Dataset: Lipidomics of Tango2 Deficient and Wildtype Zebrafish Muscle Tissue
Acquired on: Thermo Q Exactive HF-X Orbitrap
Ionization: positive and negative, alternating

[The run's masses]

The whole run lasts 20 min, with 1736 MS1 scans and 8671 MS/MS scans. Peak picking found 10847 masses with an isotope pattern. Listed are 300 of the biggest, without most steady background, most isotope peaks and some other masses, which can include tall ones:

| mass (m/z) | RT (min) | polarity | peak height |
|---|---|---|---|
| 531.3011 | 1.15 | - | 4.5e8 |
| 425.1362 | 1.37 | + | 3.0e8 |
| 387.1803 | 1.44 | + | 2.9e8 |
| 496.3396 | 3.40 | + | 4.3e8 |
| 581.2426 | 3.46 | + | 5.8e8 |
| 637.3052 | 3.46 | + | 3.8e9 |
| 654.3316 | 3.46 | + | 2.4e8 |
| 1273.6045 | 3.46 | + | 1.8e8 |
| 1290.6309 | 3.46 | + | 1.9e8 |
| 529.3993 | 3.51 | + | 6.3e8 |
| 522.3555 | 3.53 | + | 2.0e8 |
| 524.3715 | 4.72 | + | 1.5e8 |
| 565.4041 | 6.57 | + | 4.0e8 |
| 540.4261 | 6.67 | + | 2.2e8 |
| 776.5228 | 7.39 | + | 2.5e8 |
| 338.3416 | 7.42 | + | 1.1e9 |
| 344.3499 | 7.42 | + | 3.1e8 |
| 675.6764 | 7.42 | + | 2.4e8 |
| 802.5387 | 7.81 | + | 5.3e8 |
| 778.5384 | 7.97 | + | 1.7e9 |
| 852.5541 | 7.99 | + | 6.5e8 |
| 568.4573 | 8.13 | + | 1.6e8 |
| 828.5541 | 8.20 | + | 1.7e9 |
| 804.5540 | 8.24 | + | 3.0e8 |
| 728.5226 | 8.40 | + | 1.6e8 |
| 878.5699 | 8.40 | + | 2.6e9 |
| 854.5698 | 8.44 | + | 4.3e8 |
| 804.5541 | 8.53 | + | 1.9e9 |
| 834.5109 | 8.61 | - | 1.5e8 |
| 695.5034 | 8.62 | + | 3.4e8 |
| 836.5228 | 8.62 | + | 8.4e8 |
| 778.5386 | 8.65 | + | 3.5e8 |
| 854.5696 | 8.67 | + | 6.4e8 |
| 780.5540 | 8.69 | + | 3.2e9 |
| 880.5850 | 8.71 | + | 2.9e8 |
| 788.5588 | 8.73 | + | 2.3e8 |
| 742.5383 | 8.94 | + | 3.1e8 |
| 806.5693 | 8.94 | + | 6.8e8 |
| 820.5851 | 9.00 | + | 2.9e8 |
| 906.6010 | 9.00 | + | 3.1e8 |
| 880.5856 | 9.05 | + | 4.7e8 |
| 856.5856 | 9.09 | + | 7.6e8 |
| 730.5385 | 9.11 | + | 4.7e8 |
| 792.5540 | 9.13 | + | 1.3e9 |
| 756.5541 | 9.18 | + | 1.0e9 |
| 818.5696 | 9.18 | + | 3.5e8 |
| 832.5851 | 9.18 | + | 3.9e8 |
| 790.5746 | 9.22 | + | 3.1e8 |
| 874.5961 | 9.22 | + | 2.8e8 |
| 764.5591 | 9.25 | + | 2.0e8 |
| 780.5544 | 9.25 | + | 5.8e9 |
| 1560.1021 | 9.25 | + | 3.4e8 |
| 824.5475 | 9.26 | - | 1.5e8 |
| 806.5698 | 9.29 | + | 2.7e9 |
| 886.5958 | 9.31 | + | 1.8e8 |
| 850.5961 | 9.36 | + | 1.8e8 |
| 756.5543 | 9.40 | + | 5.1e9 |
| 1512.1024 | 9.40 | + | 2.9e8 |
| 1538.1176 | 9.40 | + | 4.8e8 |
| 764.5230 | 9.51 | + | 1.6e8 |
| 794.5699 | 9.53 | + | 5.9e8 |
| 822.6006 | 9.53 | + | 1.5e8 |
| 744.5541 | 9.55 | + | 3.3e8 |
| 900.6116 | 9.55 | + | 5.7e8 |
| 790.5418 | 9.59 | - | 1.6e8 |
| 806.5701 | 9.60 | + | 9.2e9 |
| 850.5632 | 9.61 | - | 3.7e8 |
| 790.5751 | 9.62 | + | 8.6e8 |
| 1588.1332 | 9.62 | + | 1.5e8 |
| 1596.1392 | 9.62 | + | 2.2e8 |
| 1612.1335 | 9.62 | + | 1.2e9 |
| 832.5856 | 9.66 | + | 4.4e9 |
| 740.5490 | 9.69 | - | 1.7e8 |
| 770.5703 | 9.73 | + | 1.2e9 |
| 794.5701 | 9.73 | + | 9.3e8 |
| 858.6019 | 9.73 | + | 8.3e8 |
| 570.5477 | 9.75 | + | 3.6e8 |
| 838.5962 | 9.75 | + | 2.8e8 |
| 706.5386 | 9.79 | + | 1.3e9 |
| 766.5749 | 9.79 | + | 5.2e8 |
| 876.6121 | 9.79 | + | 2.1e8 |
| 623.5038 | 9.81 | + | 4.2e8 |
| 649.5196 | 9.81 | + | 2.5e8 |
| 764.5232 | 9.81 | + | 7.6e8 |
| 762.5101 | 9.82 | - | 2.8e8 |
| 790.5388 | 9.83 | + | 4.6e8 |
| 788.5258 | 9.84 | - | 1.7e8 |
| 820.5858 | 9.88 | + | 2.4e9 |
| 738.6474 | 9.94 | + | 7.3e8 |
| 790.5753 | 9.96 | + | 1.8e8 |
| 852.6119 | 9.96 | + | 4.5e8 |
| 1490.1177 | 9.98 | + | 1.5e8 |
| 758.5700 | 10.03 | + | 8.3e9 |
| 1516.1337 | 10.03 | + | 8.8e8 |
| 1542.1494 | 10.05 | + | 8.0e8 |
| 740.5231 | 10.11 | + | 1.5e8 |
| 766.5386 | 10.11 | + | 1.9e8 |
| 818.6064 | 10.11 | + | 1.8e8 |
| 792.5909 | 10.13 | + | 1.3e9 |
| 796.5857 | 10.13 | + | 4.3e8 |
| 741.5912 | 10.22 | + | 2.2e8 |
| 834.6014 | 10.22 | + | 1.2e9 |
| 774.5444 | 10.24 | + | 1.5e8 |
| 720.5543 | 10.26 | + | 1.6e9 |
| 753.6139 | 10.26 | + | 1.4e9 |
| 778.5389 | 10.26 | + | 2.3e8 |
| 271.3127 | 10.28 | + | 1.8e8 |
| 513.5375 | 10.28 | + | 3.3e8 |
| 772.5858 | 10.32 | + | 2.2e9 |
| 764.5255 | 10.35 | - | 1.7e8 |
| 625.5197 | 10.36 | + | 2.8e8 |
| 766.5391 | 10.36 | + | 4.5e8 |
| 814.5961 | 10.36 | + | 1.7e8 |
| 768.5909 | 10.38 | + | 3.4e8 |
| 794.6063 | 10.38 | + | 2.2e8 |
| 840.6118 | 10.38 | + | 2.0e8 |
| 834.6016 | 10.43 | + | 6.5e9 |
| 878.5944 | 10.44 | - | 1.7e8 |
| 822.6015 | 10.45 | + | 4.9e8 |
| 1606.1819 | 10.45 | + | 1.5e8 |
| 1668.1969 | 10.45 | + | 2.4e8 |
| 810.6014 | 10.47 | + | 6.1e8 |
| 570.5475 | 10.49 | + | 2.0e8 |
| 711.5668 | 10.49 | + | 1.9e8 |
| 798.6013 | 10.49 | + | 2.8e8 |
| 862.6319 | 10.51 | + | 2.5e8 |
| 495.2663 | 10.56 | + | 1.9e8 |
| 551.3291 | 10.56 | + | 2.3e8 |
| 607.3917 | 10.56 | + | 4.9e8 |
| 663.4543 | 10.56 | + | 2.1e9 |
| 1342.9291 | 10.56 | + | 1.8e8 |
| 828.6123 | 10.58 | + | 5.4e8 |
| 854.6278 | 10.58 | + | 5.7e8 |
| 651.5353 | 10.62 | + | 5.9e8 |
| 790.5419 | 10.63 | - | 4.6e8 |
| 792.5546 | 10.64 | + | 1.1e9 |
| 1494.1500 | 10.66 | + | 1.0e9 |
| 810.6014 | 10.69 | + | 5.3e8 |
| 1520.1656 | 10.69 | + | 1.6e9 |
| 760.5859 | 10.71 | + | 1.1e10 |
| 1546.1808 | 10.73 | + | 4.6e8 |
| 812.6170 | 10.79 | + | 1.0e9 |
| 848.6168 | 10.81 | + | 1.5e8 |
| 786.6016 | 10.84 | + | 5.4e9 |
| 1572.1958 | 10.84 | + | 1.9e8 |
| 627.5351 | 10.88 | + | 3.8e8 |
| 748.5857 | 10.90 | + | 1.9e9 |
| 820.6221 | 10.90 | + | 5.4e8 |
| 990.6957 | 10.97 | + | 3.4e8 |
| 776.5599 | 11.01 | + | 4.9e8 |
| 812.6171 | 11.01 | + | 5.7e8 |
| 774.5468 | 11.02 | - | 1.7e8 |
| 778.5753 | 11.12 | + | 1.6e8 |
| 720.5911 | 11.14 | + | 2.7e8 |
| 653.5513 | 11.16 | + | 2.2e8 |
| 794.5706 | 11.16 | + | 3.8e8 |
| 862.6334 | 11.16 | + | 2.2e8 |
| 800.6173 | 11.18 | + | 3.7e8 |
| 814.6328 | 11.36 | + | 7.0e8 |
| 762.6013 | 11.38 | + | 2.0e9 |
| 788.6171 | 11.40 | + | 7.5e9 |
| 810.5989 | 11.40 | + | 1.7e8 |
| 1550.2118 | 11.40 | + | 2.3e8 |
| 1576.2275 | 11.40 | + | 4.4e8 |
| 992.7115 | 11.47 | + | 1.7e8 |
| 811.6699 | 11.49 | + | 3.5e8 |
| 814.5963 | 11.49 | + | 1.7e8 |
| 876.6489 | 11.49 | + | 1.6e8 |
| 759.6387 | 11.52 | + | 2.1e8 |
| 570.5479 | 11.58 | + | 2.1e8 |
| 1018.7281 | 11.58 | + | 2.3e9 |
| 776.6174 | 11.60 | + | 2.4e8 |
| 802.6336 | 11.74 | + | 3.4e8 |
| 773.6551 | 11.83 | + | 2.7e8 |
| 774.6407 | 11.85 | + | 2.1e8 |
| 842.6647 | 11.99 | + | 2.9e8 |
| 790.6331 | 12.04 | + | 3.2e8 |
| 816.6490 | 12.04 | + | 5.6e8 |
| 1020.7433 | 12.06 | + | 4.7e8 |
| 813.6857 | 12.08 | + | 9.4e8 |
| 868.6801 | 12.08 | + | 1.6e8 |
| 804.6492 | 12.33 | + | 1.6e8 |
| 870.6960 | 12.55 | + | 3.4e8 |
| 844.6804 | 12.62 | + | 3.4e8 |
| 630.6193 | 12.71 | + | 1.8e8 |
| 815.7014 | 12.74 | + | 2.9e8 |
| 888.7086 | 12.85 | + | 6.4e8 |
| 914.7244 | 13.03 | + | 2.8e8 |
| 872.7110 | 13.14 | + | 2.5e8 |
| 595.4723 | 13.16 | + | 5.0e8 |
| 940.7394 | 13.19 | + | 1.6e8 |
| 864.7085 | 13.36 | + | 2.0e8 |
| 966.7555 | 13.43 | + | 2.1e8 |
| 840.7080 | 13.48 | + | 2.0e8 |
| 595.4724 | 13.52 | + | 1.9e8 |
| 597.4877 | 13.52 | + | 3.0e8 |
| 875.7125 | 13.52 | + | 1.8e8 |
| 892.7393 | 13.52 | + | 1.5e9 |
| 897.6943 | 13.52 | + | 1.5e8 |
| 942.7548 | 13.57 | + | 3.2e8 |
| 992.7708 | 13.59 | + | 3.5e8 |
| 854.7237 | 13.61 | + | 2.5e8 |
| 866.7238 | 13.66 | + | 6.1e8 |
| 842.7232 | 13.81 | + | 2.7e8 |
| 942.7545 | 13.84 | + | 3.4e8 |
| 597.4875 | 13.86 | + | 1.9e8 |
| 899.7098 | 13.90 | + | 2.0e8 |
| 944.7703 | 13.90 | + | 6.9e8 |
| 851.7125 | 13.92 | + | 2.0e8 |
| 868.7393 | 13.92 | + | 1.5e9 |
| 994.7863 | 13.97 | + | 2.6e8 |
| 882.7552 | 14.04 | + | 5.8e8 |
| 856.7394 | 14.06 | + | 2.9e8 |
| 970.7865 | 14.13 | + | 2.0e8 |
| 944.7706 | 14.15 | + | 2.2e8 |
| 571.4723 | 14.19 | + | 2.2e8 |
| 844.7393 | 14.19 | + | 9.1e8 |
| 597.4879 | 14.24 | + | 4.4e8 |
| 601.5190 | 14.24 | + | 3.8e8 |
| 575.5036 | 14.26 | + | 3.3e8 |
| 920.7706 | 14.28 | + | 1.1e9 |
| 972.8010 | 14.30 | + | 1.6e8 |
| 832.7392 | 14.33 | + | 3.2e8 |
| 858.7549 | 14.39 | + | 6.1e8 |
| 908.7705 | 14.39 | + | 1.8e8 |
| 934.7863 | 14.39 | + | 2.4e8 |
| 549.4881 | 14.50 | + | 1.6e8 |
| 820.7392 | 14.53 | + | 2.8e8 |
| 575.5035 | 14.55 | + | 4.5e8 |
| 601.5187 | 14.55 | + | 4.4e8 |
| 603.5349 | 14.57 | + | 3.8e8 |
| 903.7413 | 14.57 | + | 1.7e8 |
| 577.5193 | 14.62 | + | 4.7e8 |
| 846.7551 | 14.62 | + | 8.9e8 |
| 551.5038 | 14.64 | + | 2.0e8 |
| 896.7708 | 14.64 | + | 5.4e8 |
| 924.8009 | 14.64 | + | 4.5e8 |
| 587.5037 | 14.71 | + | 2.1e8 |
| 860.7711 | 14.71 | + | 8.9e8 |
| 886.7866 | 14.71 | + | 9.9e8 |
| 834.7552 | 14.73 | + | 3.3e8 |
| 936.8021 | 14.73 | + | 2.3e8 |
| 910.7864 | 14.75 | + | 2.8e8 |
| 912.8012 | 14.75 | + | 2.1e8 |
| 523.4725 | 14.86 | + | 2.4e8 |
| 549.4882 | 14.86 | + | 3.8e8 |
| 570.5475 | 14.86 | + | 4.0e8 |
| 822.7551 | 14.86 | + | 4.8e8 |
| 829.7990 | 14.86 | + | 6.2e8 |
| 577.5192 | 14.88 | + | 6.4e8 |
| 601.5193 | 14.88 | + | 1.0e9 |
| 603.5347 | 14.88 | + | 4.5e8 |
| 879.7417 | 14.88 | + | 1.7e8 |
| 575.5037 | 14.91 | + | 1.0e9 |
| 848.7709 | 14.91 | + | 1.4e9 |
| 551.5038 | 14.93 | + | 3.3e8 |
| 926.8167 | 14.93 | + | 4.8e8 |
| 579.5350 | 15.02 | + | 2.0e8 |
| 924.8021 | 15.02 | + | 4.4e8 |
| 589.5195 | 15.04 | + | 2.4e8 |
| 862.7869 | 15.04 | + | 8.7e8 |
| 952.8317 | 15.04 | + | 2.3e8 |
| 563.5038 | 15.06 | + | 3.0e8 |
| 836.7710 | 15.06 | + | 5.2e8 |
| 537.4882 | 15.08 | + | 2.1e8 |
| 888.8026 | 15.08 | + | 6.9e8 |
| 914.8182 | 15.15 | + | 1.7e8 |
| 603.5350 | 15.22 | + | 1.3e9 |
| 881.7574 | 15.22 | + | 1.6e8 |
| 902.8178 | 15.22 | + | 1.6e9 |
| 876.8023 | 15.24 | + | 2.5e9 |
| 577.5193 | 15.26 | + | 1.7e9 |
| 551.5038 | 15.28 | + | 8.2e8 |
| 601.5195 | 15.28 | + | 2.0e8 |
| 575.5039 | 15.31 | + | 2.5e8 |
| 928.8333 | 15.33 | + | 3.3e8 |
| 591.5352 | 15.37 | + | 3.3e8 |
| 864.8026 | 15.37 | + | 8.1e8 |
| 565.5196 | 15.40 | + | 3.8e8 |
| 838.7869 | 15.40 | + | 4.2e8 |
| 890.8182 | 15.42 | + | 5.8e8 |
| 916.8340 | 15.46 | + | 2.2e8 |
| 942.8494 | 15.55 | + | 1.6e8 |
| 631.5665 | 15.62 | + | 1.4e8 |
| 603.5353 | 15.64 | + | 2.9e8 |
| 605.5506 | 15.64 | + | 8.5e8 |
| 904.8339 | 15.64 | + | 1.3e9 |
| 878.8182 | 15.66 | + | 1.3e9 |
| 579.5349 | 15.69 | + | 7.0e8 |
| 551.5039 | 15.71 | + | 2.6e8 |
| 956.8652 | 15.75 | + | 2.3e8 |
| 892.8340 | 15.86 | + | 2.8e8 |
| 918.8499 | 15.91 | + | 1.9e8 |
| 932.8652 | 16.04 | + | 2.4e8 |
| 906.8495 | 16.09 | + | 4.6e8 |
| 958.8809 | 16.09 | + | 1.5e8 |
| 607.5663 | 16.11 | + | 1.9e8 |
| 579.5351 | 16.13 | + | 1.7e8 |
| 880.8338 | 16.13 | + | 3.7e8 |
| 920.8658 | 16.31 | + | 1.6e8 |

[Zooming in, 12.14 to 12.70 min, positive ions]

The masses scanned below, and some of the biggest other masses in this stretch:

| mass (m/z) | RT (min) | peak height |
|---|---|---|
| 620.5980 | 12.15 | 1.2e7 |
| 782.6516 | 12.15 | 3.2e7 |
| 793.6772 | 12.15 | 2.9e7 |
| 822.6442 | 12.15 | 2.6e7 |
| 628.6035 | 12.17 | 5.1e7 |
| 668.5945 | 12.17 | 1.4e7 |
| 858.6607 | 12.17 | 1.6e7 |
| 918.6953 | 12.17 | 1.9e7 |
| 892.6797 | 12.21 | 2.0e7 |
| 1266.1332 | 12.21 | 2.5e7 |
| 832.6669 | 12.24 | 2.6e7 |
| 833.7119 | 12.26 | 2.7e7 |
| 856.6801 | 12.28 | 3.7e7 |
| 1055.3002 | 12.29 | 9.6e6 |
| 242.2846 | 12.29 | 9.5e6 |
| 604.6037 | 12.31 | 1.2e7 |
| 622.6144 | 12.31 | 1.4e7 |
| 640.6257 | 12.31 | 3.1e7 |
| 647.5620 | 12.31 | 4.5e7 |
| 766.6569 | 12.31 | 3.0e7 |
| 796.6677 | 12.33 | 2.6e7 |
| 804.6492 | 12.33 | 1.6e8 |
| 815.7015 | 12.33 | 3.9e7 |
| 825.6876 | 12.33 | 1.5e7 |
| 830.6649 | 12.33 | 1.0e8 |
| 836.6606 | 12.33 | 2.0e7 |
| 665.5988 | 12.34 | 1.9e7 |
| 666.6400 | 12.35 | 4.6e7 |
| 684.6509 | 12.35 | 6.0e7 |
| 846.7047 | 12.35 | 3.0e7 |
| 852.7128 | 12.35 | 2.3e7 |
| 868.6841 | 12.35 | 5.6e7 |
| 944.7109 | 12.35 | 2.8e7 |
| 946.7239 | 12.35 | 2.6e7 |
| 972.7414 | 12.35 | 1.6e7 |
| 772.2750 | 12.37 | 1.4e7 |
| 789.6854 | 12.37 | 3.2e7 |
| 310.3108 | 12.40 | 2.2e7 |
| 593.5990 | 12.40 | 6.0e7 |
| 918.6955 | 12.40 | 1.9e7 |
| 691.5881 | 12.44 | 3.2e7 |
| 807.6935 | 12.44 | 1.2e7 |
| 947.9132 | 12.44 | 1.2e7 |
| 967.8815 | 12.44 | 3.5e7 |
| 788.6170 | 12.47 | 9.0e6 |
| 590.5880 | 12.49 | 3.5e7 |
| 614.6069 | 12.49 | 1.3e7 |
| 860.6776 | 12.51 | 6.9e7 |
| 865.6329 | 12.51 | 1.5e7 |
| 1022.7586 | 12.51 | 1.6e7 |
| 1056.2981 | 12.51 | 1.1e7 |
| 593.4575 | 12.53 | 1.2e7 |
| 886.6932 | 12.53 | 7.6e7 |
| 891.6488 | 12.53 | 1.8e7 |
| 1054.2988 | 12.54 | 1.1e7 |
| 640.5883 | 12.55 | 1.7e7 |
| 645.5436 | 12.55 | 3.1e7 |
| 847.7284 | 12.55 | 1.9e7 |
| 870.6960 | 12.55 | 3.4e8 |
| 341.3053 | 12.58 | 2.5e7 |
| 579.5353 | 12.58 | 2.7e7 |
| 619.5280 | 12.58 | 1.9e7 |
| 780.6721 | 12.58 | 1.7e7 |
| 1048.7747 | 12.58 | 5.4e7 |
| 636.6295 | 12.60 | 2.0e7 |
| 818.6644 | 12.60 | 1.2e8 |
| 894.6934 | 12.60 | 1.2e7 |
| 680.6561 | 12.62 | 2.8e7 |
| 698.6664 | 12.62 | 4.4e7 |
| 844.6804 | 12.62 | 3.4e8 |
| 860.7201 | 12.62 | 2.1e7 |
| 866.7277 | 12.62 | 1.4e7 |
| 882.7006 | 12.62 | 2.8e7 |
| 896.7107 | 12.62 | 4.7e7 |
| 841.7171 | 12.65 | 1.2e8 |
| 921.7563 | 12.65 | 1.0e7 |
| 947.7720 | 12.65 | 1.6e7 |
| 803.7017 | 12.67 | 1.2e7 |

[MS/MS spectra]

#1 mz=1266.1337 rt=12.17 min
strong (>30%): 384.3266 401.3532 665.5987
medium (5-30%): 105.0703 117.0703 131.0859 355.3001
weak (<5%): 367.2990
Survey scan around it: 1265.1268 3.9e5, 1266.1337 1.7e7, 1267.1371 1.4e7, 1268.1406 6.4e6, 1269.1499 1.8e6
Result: Low-mass fragments fit 131.0859 C10H11+, 117.0703 C9H9+, 105.0703 C8H9+. No formula scored well. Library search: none.

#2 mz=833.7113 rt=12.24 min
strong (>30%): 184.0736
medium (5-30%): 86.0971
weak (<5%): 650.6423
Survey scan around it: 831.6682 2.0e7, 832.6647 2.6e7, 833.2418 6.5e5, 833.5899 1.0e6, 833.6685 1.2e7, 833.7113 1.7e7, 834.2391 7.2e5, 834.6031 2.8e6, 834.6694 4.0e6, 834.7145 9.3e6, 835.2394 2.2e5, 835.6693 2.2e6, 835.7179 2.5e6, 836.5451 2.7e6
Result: C47H98N2O7P+; most likely C47H97N2O7P as [M+H]+. No structure assigned. (p = 0.82).
Peaks: m/z 86.0971 C5H12N+ | m/z 184.0736 C5H15NO4P+

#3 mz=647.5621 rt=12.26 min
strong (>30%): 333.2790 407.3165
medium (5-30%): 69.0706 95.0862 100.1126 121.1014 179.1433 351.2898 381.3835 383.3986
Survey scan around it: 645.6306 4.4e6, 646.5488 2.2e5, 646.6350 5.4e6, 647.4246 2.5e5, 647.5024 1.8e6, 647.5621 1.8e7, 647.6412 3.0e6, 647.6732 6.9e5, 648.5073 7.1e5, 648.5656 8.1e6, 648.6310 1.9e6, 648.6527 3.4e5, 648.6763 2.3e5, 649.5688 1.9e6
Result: Low-mass fragments fit 121.1014 C9H13+, 100.1126 C6H14N+, 95.0862 C7H11+, 69.0706 C5H9+. No formula scored well. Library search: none.

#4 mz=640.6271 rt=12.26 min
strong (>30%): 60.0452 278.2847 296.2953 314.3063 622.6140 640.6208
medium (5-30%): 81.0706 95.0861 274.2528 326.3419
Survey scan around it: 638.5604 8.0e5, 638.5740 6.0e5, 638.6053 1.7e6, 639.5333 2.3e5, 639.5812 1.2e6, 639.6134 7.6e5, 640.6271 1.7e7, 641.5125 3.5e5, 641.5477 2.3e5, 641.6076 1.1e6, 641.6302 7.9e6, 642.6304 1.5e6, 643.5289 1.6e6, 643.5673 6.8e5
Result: Ranked ion formulas (unconfirmed): C40H82NO4+ 0.88. Top candidate: [M+H]+ of C40H81NO4. Assuming C40H82NO4+: fragments: 622.6140 C40H80NO3+, 326.3419 C21H44NO+, 314.3063 C19H40NO2+, 296.2953 C19H38NO+, 278.2847 C19H36N+, 274.2528 C19H32N+, 95.0861 C7H11+, 81.0706 C6H9+, 60.0452 C2H6NO+. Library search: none. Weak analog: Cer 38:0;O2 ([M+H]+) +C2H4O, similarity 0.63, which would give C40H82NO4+.

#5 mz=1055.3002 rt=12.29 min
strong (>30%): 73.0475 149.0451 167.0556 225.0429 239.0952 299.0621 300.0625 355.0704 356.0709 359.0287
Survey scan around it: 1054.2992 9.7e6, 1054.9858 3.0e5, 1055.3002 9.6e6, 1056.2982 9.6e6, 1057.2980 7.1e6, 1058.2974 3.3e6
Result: Low-mass fragments fit 149.0451 C5H9O5+. No formula scored well. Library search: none.

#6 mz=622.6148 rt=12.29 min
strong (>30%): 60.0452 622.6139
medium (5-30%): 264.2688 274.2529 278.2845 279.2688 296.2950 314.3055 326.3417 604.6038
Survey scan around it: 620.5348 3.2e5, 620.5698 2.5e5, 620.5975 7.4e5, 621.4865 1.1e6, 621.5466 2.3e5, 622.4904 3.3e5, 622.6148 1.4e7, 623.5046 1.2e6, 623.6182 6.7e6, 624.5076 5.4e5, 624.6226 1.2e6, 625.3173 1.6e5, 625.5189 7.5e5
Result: Tentative composition C40H80NO3+. (p = 0.83). Likely class: Sphingolipids.
Peaks: m/z 60.0452 C2H6NO+ | m/z 264.2688 C18H34N+ | m/z 274.2529 C19H32N+ | m/z 278.2845 C19H36N+ | m/z 279.2688 C19H35O+ | m/z 296.2950 C19H38NO+ | m/z 314.3055 C19H40NO2+ | m/z 326.3417 C21H44NO+ | m/z 604.6038 C40H78NO2+ (loss of H2O) | m/z 622.6139 precursor

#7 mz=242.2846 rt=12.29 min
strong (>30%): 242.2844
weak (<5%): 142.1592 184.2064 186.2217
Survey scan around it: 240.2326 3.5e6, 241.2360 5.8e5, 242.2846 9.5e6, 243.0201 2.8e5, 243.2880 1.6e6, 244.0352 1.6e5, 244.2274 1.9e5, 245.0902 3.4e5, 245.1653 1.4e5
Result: [M]+ of C16H36N; probably Tetrabutylammonium, CCCC[N+](CCCC)(CCCC)CCCC or a near isomer. (p = 0.88). Likely class: Organonitrogen compounds.
Structure candidates for C16H36N [M]+, most likely first: Tetrabutylammonium, CCCC[N+](CCCC)(CCCC)CCCC (0.48) | something else (0.52)
Peaks: m/z 142.1592 C9H20N+ (loss of C7H16) | m/z 184.2064 C12H26N+ (loss of C4H10) | m/z 186.2217 C12H28N+ (loss of C4H8) | m/z 242.2844 precursor

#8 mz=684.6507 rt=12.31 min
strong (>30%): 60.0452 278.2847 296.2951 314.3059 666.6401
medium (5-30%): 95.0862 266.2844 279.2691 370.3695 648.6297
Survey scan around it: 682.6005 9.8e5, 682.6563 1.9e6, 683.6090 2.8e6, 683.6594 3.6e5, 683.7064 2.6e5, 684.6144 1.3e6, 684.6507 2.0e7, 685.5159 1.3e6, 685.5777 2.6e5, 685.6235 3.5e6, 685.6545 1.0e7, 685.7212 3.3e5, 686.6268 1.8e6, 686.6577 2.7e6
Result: Tentatively the lipid Cer 42:0;O4 (C42H85NO5, [M+H]+). (p = 0.86).
Peaks: m/z 60.0452 C2H6NO+ | m/z 95.0862 C7H11+ | m/z 266.2844 C18H36N+ | m/z 278.2847 C19H36N+ | m/z 279.2691 C19H35O+ | m/z 296.2951 C19H38NO+ | m/z 314.3059 C19H40NO2+ | m/z 370.3695 C23H48NO2+ | m/z 648.6297 C42H82NO3+ (loss of 2 H2O) | m/z 666.6401 C42H84NO4+ (loss of H2O)

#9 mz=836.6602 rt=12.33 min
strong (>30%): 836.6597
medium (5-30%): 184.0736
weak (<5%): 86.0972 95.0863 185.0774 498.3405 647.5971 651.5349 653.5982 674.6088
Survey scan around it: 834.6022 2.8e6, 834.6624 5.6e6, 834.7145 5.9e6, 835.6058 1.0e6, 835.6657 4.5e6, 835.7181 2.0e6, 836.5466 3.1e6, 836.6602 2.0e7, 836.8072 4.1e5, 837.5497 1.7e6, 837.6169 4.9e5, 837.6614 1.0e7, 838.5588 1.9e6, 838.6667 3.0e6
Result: Neutral losses: C6H10O5 to 674.6088. Low-mass fragments fit 95.0863 C7H11+, 86.0972 C5H12N+. No formula scored well. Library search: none.

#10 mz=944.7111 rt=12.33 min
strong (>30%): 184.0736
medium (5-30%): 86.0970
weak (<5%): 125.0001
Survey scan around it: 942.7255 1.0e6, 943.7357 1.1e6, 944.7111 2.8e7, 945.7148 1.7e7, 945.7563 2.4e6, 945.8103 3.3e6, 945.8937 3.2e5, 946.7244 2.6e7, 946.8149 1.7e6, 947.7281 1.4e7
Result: C56H99NO8P+; most likely C56H98NO8P as [M+H]+. No structure assigned. (p = 0.90). Likely class: Glycerophospholipids.
Peaks: m/z 86.0970 C5H12N+ | m/z 184.0736 C5H15NO4P+

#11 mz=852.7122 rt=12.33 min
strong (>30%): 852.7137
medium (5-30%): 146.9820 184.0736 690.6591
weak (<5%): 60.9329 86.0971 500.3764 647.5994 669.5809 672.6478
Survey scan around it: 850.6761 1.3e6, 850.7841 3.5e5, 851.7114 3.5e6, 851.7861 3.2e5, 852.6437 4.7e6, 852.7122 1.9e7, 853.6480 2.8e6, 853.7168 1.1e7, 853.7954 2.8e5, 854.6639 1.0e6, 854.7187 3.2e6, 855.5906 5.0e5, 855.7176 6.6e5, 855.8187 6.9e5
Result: Neutral losses: C6H10O5 to 690.6591. Low-mass fragments fit 86.0971 C5H12N+. No formula scored well. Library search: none.

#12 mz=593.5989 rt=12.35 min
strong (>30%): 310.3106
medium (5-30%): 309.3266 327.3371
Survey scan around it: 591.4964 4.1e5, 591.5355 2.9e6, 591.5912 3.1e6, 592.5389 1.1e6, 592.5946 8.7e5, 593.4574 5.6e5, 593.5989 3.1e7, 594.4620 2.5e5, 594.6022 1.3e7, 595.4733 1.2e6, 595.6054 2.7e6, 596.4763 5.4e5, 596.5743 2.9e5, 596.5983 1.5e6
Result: [M+H]+ of C38H76N2O2; probably CCCCCCCCCCCCCCCCCC(=O)NCCNC(=O)CCCCCCCCCCCCCCCCC or a near isomer. (p = 0.75). Likely class: Fatty Acyls.
Peaks: m/z 309.3266 C20H41N2+ | m/z 310.3106 C20H40NO+ | m/z 327.3371 C20H43N2O+

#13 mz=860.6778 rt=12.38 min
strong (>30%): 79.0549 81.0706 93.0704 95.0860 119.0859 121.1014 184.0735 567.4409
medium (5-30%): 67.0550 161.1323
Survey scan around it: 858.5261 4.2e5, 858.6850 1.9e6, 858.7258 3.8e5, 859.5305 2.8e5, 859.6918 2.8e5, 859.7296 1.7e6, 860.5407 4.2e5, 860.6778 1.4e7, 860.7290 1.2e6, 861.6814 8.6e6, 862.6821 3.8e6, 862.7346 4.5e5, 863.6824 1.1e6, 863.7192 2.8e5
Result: Lipid: TG 52:10 (C55H86O6, [M+NH4]+).
Peaks: m/z 67.0550 C5H7+ | m/z 79.0549 C6H7+ | m/z 81.0706 C6H9+ | m/z 93.0704 C7H9+ | m/z 95.0860 C7H11+ | m/z 119.0859 C9H11+ | m/z 121.1014 C9H13+ | m/z 161.1323 C12H17+ | m/z 567.4409 C37H59O4+

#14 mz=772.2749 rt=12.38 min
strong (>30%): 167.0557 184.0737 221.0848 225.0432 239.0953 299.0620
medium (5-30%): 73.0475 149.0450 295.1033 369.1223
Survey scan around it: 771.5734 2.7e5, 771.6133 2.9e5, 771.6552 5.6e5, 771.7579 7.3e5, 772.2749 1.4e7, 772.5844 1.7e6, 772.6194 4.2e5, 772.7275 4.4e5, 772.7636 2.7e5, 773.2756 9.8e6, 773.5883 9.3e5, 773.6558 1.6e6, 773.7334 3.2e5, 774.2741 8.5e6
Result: Low-mass fragments fit 149.0450 C5H9O5+. No formula scored well. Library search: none.

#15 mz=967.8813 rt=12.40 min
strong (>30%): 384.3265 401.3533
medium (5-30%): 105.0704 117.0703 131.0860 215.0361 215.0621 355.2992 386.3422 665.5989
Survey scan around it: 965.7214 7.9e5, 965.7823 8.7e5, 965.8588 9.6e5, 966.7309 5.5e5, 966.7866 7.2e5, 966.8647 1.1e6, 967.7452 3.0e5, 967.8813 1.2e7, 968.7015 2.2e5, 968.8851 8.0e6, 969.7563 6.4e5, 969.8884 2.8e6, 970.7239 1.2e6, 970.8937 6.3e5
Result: Low-mass fragments fit 131.0860 C10H11+, 117.0703 C9H9+, 105.0704 C8H9+. No formula scored well. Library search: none.

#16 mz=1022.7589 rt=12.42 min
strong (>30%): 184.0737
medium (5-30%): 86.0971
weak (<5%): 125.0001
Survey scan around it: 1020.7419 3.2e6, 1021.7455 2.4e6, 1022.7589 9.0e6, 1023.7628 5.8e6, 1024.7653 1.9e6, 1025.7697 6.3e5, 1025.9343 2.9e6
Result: Likely the lipid PC 54:10 (C62H104NO8P, [M+H]+). (p = 0.72).
Peaks: m/z 86.0971 C5H12N+ | m/z 184.0737 C5H15NO4P+

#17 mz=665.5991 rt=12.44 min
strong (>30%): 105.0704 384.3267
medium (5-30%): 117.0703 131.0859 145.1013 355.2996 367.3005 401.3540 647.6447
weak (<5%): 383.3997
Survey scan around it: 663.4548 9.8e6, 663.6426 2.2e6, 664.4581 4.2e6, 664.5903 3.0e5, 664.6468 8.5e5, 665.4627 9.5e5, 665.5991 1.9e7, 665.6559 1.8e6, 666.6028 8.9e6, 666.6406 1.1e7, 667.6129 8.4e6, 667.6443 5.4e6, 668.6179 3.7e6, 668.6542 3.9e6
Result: Tentative composition C44H77N2O2+. (p = 0.53).
Structure candidates for C44H76N2O2 [M+H]+, most likely first: CCCCCCCCC=CCCCCCCCC(=O)NCc1cccc(CNC(=O)CCCCCCCC=CCCCCCCCC)c1 (0.08) | CCCCCCCCC=CCCCCCCCC(=O)NCc1ccc(CNC(=O)CCCCCCCC=CCCCCCCCC)cc1 (0.05) | something else (0.87)
Peaks: m/z 105.0704 C8H9+ | m/z 117.0703 C9H9+ | m/z 131.0859 C10H11+ | m/z 145.1013 C11H13+ | m/z 355.2996 C25H39O+ | m/z 367.3005 C26H39O+ | m/z 383.3997 C24H51N2O+ | m/z 384.3267 C26H42NO+ | m/z 401.3540 C26H45N2O+

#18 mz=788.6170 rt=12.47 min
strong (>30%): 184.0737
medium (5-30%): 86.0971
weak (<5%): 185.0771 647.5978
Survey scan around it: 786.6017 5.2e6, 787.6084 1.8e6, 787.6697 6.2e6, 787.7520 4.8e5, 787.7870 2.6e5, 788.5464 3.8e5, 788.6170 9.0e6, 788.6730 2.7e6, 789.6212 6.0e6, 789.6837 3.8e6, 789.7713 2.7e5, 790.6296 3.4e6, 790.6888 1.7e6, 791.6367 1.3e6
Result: Fragments are those of a phosphatidylcholine. Mass fits PC 36:1, C44H86NO8P, as [M+H]+.
Peaks: m/z 86.0971 C5H12N+ | m/z 184.0737 C5H15NO4P+

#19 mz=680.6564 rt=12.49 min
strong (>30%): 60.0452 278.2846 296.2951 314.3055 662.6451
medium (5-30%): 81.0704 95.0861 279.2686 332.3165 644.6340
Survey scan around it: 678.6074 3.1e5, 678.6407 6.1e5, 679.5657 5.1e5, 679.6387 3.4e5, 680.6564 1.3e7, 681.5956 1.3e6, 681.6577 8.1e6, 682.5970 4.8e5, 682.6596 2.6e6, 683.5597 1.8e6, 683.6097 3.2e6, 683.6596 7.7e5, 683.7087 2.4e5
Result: C43H86NO4+; most likely C43H85NO4 as [M+H]+. No structure assigned. (p = 0.77).
Peaks: m/z 60.0452 C2H6NO+ | m/z 81.0704 C6H9+ | m/z 95.0861 C7H11+ | m/z 278.2846 C19H36N+ | m/z 279.2686 C19H35O+ | m/z 296.2951 C19H38NO+ | m/z 314.3055 C19H40NO2+ | m/z 332.3165 C19H42NO3+ | m/z 644.6340 C43H82NO2+ (loss of 2 H2O) | m/z 662.6451 C43H84NO3+ (loss of H2O)

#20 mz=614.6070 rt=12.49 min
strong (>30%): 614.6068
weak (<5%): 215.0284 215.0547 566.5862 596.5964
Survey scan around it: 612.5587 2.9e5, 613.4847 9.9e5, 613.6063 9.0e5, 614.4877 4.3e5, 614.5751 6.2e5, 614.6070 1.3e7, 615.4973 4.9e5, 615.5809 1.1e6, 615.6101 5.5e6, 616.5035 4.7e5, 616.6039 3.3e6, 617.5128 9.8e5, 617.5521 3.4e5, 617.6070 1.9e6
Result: Likely inorganic or metal-containing ion. (p = 0.65)

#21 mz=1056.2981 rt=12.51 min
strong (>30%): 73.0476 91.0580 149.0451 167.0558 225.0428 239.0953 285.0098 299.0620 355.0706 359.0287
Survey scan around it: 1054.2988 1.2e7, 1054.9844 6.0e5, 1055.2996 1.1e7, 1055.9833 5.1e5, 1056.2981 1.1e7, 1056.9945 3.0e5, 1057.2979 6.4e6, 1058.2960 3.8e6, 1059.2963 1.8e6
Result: Low-mass fragments fit 149.0451 C5H9O5+. No formula scored well. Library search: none.

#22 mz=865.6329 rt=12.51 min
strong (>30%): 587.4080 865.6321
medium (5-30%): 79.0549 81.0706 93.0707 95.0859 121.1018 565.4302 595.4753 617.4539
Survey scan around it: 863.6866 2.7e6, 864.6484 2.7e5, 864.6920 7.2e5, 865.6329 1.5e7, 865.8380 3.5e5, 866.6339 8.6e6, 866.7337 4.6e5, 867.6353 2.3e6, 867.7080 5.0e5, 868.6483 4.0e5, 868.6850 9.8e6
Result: Elutes with scan 13, and together they fit one molecule, C55H86O6, as [M+NH4]+ there and [M+Na]+ here. The ion is then C55H86NaO6+.
Peaks: m/z 79.0549 C6H7+ | m/z 81.0706 C6H9+ | m/z 93.0707 C7H9+ | m/z 95.0859 C7H11+ | m/z 121.1018 C9H13+ | m/z 587.4080 C37H56NaO4+ | m/z 595.4753 C39H63O4+ | m/z 617.4539 C39H62NaO4+ | m/z 865.6321 precursor

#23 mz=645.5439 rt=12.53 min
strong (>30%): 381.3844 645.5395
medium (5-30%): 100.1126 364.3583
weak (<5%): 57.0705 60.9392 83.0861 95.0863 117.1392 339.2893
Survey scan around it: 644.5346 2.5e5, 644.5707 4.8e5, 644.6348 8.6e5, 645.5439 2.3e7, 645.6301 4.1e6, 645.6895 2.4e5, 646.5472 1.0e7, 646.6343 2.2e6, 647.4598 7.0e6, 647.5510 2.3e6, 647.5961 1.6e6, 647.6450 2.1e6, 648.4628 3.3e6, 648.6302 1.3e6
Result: Low-mass fragments fit 117.1392 C6H17N2+, 100.1126 C6H14N+, 83.0861 C6H11+. No formula scored well. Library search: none.

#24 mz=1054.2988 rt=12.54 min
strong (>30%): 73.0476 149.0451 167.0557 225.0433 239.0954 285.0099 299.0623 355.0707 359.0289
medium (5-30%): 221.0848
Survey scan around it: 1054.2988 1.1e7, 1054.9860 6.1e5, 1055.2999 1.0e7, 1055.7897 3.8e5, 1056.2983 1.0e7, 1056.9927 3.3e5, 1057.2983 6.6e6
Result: Low-mass fragments fit 149.0451 C5H9O5+. No formula scored well. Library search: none.

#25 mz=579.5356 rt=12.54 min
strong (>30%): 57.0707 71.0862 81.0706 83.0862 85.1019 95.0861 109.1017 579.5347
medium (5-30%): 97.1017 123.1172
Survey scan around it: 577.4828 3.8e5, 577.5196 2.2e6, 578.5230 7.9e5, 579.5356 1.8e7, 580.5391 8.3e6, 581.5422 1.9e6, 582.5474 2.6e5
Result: C37H71O4+; most likely C37H72O5 as [M+H-H2O]+. No structure assigned. (p = 0.86). Likely class: Glycerolipids.
Peaks: m/z 57.0707 C4H9+ | m/z 71.0862 C5H11+ | m/z 81.0706 C6H9+ | m/z 83.0862 C6H11+ | m/z 85.1019 C6H13+ | m/z 95.0861 C7H11+ | m/z 97.1017 C7H13+ | m/z 109.1017 C8H13+ | m/z 123.1172 C9H15+ | m/z 579.5347 precursor

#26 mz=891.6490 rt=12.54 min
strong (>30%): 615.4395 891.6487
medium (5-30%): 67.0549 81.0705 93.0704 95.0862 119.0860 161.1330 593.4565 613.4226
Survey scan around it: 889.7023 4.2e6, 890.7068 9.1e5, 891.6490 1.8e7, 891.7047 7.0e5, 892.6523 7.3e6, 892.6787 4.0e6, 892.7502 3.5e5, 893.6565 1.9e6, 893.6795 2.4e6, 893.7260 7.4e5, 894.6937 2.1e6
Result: C57H88NaO6+; most likely C57H88O6 as [M+Na]+. No structure assigned. (p = 0.93). Likely class: Glycerolipids.
Peaks: m/z 67.0549 C5H7+ | m/z 81.0705 C6H9+ | m/z 93.0704 C7H9+ | m/z 95.0862 C7H11+ | m/z 119.0860 C9H11+ | m/z 161.1330 C12H17+ | m/z 613.4226 C39H58NaO4+ | m/z 615.4395 C39H60NaO4+ | m/z 891.6487 precursor

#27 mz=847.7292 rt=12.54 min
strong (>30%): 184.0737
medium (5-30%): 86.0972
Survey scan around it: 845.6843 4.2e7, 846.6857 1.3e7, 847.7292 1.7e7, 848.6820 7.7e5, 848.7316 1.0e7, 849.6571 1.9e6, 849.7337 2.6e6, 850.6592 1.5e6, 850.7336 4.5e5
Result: Tentative composition C48H100N2O7P+. (p = 0.82).
Peaks: m/z 86.0972 C5H12N+ | m/z 184.0737 C5H15NO4P+

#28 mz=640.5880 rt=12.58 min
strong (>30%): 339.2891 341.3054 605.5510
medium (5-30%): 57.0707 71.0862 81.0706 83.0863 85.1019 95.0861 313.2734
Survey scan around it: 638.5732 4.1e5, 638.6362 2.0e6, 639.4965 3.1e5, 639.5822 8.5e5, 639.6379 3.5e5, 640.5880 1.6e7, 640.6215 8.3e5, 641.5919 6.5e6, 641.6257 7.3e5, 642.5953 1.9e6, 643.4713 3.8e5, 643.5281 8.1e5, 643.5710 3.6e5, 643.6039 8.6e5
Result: The ion is C39H78NO5+. (p = 1.00). Likely class: Glycerolipids.
Peaks: m/z 57.0707 C4H9+ | m/z 71.0862 C5H11+ | m/z 81.0706 C6H9+ | m/z 83.0863 C6H11+ | m/z 85.1019 C6H13+ | m/z 95.0861 C7H11+ | m/z 341.3054 C21H41O3+ | m/z 605.5510 C39H73O4+ (loss of H2O + NH3)

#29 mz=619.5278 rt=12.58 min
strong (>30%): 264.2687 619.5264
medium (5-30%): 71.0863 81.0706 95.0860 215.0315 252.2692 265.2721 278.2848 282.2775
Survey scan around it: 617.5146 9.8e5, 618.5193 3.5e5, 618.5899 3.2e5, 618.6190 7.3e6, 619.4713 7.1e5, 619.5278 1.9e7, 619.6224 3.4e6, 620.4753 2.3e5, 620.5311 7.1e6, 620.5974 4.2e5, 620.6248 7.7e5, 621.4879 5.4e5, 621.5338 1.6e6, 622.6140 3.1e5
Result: Low-mass fragments fit 95.0860 C7H11+, 81.0706 C6H9+, 71.0863 C5H11+. No formula scored well. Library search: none.

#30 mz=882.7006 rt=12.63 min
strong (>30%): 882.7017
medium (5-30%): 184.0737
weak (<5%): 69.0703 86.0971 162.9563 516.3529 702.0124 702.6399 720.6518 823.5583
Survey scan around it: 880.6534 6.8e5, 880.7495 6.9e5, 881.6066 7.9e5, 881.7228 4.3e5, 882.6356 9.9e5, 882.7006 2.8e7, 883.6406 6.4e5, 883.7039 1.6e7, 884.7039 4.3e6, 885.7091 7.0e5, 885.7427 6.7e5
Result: Neutral losses: C6H10O5 to 720.6518, C6H12O6 to 702.6399. Low-mass fragments fit 86.0971 C5H12N+, 69.0703 C5H9+. No formula scored well. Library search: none.

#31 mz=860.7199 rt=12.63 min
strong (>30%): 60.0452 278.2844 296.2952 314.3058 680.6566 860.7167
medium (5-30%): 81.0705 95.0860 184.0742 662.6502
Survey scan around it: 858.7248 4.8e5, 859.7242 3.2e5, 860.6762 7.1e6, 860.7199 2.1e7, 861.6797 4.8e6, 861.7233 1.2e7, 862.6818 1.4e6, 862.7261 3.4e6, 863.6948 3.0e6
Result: Neutral losses: C6H12O6 to 680.6566. Low-mass fragments fit 95.0860 C7H11+, 81.0705 C6H9+, 60.0452 C2H6NO+. No formula scored well. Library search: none. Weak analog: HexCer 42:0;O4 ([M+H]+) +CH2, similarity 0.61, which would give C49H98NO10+.

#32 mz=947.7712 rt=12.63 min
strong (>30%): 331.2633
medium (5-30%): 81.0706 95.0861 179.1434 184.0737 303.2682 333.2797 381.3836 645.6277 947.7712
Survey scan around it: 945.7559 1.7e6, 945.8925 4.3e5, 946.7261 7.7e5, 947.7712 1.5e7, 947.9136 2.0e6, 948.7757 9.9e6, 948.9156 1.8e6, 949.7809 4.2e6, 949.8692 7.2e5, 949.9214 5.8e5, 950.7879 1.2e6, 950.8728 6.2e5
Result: Low-mass fragments fit 95.0861 C7H11+, 81.0706 C6H9+. No formula scored well. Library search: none.

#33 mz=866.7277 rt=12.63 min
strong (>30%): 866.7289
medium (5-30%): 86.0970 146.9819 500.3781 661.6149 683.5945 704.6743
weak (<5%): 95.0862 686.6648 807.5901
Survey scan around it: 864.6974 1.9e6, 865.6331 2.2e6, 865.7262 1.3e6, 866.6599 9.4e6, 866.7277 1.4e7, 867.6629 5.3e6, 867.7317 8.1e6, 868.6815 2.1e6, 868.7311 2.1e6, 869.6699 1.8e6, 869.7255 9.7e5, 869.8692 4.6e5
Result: Neutral losses: C6H10O5 to 704.6743, C6H12O6 to 686.6648. Low-mass fragments fit 95.0862 C7H11+, 86.0970 C5H12N+. No formula scored well. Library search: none.

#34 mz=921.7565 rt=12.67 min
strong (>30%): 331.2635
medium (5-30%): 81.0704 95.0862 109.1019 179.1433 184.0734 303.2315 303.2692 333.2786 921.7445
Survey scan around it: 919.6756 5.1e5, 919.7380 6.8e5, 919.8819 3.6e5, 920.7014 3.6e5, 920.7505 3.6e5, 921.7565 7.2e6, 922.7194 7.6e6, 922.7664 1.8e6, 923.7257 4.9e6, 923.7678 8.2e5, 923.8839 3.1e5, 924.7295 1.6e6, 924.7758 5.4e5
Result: Low-mass fragments fit 109.1019 C8H13+, 95.0862 C7H11+, 81.0704 C6H9+. No formula scored well. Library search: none.

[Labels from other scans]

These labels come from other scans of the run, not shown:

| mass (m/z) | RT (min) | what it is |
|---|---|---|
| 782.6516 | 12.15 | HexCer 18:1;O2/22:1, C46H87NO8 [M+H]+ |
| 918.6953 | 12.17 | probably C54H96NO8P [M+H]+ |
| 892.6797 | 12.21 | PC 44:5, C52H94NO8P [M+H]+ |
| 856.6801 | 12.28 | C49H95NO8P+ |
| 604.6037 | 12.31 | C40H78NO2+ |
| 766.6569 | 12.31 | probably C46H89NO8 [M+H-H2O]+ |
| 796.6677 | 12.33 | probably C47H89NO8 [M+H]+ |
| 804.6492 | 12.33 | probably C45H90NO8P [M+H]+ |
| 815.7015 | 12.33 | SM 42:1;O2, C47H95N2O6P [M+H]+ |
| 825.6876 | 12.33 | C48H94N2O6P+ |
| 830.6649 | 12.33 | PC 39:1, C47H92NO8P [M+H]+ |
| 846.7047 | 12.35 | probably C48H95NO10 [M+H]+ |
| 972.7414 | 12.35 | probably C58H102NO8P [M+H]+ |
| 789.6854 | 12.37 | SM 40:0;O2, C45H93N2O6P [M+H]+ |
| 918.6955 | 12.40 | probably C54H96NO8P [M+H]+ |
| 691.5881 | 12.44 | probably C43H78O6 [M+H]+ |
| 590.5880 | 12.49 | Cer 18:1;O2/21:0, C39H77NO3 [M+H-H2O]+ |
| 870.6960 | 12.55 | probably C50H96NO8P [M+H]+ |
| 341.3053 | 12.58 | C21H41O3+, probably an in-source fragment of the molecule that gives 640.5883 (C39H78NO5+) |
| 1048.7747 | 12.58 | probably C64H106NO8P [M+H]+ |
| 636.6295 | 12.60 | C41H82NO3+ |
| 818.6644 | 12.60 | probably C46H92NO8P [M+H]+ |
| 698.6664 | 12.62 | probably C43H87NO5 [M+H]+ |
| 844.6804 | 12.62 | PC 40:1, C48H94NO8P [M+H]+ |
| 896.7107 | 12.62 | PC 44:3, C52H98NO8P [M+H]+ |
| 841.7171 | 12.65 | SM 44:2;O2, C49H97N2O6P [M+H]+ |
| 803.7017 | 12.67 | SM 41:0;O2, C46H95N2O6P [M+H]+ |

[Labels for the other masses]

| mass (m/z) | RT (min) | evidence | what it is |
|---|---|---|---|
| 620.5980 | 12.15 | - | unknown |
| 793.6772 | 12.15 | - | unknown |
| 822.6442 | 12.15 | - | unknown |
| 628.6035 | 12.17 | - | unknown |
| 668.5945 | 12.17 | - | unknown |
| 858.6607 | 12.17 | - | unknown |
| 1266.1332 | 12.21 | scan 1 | unknown |
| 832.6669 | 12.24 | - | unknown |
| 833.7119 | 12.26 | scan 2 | probably C47H97N2O7P [M+H]+ |
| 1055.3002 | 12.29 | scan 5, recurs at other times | unknown (perhaps background, or a peak's tail) |
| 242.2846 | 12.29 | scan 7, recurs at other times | likely Tetrabutylammonium or an isomer, C16H36N [M]+, usually a lab contaminant (perhaps background, or a peak's tail) |
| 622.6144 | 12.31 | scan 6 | tentatively C40H80NO3+ |
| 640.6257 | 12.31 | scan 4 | unknown |
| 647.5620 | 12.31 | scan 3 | unknown |
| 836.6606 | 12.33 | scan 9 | unknown |
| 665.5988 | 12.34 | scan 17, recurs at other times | tentatively C44H77N2O2+ (perhaps background, or a peak's tail) |
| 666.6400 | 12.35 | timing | probably [M+H-H2O]+ of the molecule that gives 684.6509 (tentatively Cer 42:0;O4) |
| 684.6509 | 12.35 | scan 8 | tentatively Cer 42:0;O4, C42H85NO5 [M+H]+ |
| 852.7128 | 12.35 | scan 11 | unknown |
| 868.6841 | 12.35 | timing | probably [M+Na]+ of the molecule that gives 846.7047 (C48H95NO10) |
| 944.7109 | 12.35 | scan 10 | probably C56H98NO8P [M+H]+ |
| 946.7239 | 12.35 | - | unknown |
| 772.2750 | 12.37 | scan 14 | unknown |
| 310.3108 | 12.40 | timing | probably an in-source fragment of the molecule that gives 593.5990 (C38H76N2O2), usually a lab contaminant |
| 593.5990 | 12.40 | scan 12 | likely CCCCCCCCCCCCCCCCCC(=O)NCCNC(=O)CCCCCCCCCCCCCCCCC or an isomer, C38H76N2O2 [M+H]+, usually a lab contaminant |
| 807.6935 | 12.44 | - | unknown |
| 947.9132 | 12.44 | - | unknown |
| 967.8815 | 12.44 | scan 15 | unknown |
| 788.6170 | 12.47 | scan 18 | PC 36:1, C44H86NO8P [M+H]+ |
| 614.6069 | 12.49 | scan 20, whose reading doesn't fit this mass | unknown |
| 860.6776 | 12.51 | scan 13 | TG 52:10, C55H86O6 [M+NH4]+ |
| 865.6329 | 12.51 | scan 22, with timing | probably [M+Na]+ of the molecule that gives 860.6776 (TG 52:10) |
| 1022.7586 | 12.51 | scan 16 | likely PC 54:10, C62H104NO8P [M+H]+ |
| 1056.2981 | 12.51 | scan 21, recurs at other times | unknown (perhaps background, or a peak's tail) |
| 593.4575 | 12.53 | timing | probably an in-source fragment of the molecule that gives 891.6488 (C57H88O6) |
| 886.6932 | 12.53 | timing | probably [M+NH4]+ of the molecule that gives 891.6488 (C57H88O6) |
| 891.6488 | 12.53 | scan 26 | probably C57H88O6 [M+Na]+ |
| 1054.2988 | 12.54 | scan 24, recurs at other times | unknown (perhaps background, or a peak's tail) |
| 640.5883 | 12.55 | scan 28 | C39H78NO5+ |
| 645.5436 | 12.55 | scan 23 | unknown |
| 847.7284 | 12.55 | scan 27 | tentatively C48H100N2O7P+ |
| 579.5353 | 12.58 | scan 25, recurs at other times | probably C37H72O5 [M+H-H2O]+ (perhaps background, or a peak's tail) |
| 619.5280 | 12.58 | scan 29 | unknown |
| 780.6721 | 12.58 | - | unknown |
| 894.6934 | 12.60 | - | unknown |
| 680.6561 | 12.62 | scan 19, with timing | probably [M+H-H2O]+ of the molecule that gives 698.6664 (C43H87NO5) |
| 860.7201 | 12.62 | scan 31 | unknown |
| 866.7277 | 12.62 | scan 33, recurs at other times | unknown (perhaps background, or a peak's tail) |
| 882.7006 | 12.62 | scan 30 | unknown |
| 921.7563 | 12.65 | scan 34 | unknown |
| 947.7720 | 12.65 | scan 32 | unknown |

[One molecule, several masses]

- At 12.35 min, 2 masses probably come from one molecule, tentatively Cer 42:0;O4 (C42H85NO5): 684.6509 [M+H]+ and 666.6400 [M+H-H2O]+.
- At 12.35 min, 2 masses probably come from one molecule, C48H95NO10: 846.7047 [M+H]+ and 868.6841 [M+Na]+.
- At 12.40 min, 2 masses probably come from one molecule, likely CCCCCCCCCCCCCCCCCC(=O)NCCNC(=O)CCCCCCCCCCCCCCCCC or an isomer (C38H76N2O2), usually a lab contaminant: 593.5990 [M+H]+ and 310.3108 fragment.
- At 12.51 min, 2 masses probably come from one molecule, TG 52:10 (C55H86O6): 860.6776 [M+NH4]+ and 865.6329 [M+Na]+.
- At 12.53 min, 3 masses probably come from one molecule, C57H88O6: 891.6488 [M+Na]+, 886.6932 [M+NH4]+ and 593.4575 fragment.
- At 12.62 min, 2 masses probably come from one molecule, C43H87NO5: 698.6664 [M+H]+ and 680.6561 [M+H-H2O]+.